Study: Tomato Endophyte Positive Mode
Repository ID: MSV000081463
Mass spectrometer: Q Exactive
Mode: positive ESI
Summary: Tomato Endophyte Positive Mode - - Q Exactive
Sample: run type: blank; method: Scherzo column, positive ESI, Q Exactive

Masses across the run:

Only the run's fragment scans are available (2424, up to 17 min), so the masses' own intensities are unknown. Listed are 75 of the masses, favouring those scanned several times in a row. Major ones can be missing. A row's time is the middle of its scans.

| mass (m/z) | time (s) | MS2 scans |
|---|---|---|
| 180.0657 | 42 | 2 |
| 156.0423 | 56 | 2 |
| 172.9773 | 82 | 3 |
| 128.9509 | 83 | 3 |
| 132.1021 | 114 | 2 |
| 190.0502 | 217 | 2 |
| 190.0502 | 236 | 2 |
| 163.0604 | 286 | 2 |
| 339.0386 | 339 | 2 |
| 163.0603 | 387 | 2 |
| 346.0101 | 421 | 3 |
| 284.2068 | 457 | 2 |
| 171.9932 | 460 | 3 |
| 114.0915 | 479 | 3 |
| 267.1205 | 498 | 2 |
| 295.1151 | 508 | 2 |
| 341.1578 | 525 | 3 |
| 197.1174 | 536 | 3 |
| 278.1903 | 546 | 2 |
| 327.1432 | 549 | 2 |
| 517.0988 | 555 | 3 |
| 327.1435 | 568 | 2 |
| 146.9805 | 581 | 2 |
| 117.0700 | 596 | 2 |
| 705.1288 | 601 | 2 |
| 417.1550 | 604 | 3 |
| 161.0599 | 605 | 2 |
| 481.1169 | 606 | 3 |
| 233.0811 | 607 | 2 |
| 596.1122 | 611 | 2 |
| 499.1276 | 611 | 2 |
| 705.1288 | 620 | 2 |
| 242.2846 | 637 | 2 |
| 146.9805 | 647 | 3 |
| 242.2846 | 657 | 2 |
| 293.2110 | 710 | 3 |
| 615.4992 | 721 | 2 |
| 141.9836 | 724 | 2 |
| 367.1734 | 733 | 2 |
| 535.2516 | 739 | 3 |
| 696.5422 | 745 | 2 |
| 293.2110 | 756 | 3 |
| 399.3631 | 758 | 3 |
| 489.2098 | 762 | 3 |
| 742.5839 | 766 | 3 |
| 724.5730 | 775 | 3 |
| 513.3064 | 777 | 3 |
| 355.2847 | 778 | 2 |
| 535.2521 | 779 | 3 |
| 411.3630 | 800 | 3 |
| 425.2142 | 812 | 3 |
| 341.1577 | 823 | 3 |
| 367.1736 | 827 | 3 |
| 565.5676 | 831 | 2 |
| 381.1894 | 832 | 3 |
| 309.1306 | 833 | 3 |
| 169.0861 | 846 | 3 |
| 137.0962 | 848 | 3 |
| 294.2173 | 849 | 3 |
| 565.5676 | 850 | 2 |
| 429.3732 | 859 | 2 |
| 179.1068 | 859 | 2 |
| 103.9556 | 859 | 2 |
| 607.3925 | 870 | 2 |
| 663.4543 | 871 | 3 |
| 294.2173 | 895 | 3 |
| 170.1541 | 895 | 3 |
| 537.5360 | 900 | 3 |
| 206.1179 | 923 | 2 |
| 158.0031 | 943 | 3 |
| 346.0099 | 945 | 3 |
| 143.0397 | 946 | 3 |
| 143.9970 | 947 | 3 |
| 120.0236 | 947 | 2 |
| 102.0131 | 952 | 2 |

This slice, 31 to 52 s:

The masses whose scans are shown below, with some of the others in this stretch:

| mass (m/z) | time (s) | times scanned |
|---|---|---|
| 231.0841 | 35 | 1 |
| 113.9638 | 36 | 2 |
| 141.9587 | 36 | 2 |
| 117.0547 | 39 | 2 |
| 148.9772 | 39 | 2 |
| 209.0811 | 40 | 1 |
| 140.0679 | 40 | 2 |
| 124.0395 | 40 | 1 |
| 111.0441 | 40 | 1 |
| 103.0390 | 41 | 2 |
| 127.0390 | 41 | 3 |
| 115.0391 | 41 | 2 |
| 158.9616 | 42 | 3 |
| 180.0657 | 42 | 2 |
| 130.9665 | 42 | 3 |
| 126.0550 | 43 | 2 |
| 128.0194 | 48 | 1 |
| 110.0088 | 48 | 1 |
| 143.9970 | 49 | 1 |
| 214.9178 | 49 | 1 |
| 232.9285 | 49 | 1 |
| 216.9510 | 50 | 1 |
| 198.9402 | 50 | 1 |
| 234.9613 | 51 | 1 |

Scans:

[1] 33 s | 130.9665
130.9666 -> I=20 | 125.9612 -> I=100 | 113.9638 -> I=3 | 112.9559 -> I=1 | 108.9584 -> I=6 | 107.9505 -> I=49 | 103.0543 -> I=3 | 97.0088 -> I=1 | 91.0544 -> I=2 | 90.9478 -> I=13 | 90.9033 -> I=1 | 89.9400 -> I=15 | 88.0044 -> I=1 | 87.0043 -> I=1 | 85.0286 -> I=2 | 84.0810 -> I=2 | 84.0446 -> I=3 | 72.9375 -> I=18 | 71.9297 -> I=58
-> Reads as inorganic or metal-containing ion.

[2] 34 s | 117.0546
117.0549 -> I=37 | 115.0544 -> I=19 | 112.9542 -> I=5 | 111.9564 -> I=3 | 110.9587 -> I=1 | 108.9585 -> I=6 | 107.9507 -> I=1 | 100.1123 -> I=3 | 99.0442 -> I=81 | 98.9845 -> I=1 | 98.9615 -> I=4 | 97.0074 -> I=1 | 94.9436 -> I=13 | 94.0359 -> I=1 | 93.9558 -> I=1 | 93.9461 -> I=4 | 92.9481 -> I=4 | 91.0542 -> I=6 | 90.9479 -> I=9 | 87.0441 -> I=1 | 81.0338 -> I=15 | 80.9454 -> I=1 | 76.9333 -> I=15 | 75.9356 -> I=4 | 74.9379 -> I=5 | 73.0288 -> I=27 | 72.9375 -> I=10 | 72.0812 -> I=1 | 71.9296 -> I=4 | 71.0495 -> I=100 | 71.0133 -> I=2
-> Ion C5H9O3+, likely [M+H]+ of C5H8O3; structure open.
Fragment ions:
m/z 117.0549 C5H9O3+ precursor
m/z 99.0442 C5H7O2+
m/z 81.0338 C5H5O+
m/z 73.0288 C3H5O2+
m/z 71.0495 C4H7O+

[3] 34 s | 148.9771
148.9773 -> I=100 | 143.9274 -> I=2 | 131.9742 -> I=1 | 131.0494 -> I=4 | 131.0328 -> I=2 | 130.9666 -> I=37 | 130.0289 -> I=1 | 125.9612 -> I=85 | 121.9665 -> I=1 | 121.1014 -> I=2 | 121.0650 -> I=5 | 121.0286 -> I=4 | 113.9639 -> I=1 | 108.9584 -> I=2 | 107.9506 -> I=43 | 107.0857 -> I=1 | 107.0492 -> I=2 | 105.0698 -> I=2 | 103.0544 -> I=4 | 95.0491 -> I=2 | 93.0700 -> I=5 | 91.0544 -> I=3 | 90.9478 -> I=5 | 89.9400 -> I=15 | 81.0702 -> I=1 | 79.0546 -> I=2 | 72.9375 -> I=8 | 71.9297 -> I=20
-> Reads as iron adduct ion (FeC2H7NO3+).

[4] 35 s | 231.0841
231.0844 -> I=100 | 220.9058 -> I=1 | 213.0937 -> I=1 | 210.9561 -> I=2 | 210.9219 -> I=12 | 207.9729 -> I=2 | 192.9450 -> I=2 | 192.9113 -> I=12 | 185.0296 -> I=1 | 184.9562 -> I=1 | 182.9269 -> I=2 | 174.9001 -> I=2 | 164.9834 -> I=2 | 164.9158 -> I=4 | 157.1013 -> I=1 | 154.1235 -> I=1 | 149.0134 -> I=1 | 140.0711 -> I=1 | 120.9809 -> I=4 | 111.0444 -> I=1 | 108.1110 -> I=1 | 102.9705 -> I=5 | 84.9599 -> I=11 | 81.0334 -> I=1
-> Reads as inorganic or metal-containing ion.

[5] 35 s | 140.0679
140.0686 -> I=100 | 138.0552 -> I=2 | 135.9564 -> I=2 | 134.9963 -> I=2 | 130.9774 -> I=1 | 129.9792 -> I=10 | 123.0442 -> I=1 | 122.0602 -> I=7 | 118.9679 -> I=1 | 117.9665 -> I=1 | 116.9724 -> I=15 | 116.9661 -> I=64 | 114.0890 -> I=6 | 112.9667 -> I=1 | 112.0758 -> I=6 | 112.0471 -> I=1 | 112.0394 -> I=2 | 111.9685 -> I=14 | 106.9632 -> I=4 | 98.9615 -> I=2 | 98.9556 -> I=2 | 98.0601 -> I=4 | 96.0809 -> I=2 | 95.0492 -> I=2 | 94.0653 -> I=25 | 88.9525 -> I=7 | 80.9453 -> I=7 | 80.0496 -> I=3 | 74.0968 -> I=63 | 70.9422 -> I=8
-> Reads as inorganic or metal-containing ion. This scan alone may not settle the call.

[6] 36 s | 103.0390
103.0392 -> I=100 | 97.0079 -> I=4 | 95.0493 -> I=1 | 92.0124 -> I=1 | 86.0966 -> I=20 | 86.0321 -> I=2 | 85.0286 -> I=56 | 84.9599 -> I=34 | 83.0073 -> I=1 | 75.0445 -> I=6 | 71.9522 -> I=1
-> Neutral losses: H2O to 85.0286, CO to 75.0445. By mass alone: 85.0286 C4H5O2+, 75.0445 C3H7O2+.

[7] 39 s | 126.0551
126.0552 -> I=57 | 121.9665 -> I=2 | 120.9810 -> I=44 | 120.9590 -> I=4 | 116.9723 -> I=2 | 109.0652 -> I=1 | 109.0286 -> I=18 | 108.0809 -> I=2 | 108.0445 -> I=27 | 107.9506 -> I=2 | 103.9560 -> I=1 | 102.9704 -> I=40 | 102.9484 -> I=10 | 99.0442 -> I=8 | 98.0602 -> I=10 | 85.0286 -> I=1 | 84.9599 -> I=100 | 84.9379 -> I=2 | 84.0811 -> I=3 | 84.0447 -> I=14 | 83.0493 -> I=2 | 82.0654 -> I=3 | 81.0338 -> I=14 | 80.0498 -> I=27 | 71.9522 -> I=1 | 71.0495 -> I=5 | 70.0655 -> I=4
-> Ion C6H8NO2+, likely [M+H]+ of C6H7NO2; structure open. Some main peaks are unassigned, so the spectrum may be mixed.

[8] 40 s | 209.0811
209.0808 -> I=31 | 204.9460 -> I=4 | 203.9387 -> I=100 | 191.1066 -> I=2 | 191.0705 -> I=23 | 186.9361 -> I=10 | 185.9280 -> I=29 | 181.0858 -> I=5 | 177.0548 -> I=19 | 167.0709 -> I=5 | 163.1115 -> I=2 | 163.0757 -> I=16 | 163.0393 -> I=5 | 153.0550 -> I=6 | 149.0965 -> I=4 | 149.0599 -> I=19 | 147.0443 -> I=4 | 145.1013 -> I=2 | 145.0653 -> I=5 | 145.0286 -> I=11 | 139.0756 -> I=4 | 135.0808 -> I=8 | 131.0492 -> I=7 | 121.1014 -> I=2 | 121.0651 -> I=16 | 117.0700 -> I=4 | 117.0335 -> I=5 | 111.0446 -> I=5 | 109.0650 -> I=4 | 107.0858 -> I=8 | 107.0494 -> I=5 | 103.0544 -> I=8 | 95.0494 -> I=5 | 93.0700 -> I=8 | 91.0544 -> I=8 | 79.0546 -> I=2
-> Composition C11H13O4+; not identified further.

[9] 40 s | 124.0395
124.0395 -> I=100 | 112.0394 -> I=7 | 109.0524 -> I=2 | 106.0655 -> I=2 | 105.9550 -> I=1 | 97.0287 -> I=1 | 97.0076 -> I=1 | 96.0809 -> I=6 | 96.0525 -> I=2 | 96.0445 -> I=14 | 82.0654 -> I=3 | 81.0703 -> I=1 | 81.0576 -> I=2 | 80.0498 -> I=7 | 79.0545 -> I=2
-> Tentative composition C6H6NO2+. Possibly formed in the source.
Fragment ions:
m/z 124.0395 C6H6NO2+ precursor
m/z 97.0287 C5H5O2+
m/z 96.0445 C5H6NO+
m/z 80.0498 C5H6N+

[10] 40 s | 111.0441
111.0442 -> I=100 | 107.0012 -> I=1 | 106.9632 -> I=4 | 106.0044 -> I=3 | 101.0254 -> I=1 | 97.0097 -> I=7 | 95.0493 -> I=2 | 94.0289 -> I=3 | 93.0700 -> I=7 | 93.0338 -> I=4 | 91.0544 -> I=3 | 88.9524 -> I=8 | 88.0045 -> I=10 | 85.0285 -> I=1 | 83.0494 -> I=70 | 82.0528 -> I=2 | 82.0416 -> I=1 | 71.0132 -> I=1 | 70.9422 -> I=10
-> Ion C6H7O2+, likely [M+H]+ of C6H6O2; structure open.
Candidates for C6H6O2 [M+H]+, with the chance of each:
Hydroquinone, Oc1ccc(O)cc1: 0.09
Resorcinol, Oc1cccc(O)c1: 0.06
Catechol, Oc1ccccc1O: 0.06
5-Methylfurfural, Cc1ccc(C=O)o1: 0.04
something else: 0.75
Fragment ions:
m/z 111.0442 C6H7O2+ precursor
m/z 93.0338 C6H5O+
m/z 83.0494 C5H7O+

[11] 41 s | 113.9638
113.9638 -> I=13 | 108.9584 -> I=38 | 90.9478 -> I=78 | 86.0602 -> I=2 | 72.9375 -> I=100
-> Reads as iron adduct ion (FeC2H4NO+).

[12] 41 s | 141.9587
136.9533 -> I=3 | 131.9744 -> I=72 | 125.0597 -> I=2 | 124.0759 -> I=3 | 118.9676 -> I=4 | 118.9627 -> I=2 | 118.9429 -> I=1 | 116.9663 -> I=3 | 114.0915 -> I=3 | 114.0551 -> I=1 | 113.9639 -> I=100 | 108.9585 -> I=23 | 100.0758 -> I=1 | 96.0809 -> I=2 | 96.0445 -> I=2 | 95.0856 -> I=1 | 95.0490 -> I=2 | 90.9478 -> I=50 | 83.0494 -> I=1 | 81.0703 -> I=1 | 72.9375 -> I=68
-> Reads as inorganic or metal-containing ion.

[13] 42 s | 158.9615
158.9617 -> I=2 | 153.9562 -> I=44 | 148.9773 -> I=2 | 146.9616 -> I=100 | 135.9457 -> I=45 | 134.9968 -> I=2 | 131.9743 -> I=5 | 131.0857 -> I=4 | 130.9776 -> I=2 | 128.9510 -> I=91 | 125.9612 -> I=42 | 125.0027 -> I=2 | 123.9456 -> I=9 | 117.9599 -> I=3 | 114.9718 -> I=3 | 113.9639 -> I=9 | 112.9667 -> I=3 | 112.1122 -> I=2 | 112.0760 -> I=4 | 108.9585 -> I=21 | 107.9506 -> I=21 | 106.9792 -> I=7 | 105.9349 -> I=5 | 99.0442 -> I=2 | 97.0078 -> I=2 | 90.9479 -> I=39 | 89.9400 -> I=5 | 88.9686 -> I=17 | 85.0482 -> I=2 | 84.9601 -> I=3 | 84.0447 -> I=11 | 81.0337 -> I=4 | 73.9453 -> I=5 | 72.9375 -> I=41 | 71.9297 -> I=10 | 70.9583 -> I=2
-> Reads as salt cluster ion.

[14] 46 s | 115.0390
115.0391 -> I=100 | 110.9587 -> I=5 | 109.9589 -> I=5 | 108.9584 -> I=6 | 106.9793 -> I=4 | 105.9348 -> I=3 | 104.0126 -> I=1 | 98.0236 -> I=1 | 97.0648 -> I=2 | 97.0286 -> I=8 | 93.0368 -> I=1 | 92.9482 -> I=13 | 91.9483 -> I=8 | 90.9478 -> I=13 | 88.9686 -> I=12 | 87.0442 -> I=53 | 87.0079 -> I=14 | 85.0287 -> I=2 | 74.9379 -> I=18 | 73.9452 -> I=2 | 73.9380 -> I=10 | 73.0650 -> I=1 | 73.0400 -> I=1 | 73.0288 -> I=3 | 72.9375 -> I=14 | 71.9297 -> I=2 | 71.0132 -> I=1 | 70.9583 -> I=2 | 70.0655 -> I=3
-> Ion C5H7O3+, likely [M+H]+ of C5H6O3; structure open.

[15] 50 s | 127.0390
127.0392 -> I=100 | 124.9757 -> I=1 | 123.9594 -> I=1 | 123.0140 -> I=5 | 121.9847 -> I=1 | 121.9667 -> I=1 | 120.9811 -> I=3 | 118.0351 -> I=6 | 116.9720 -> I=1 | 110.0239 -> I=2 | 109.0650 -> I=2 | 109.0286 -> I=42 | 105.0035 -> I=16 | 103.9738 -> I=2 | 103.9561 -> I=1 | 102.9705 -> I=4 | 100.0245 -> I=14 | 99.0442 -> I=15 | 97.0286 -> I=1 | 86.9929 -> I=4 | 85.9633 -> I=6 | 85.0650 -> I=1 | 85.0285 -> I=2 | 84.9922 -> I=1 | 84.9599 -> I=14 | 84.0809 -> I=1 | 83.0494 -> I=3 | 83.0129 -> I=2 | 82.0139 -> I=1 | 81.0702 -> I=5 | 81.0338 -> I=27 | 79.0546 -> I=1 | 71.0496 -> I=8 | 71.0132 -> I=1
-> Composition C6H7O3+; not identified further. This scan alone may not settle the call.
Fragment ions:
m/z 127.0392 C6H7O3+ precursor
m/z 109.0286 C6H5O2+
m/z 99.0442 C5H7O2+
m/z 85.0285 C4H5O2+
m/z 83.0494 C5H7O+
m/z 83.0129 C4H3O2+
m/z 81.0338 C5H5O+
m/z 71.0496 C4H7O+

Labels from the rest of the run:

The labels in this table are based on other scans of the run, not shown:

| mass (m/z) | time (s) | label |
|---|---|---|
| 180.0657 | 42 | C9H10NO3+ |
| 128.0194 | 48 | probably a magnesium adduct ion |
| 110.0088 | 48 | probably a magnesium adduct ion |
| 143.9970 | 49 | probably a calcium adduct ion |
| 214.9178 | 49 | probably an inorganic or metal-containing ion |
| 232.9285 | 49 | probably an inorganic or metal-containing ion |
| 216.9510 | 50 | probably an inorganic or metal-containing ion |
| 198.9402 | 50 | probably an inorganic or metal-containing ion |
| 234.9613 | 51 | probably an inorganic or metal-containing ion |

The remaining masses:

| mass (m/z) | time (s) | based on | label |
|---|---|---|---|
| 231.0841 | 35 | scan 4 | probably an inorganic or metal-containing ion |
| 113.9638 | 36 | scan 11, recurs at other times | probably an iron adduct ion (perhaps background, or a peak's tail) |
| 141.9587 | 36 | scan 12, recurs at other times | probably an inorganic or metal-containing ion (perhaps background, or a peak's tail) |
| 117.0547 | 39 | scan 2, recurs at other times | probably C5H8O3 [M+H]+ (perhaps background, or a peak's tail) |
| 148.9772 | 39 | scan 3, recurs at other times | probably an iron adduct ion (perhaps background, or a peak's tail) |
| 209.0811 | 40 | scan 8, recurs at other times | probably C11H13O4+ (perhaps background, or a peak's tail) |
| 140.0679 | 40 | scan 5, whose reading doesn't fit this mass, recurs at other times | unlabelled (perhaps background, or a peak's tail) |
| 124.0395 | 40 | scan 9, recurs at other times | tentatively C6H6NO2+ (perhaps background, or a peak's tail) |
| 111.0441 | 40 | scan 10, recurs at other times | probably C6H6O2 [M+H]+ (perhaps background, or a peak's tail) |
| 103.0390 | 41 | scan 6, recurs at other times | unlabelled (perhaps background, or a peak's tail) |
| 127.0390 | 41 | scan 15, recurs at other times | probably C6H7O3+ (perhaps background, or a peak's tail) |
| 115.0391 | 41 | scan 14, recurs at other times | probably C5H6O3 [M+H]+ (perhaps background, or a peak's tail) |
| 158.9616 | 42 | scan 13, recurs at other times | probably a salt cluster ion (perhaps background, or a peak's tail) |
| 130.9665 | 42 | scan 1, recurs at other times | probably an inorganic or metal-containing ion (perhaps background, or a peak's tail) |
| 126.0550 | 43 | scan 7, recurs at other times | probably C6H7NO2 [M+H]+ (the spectrum may be mixed) (perhaps background, or a peak's tail) |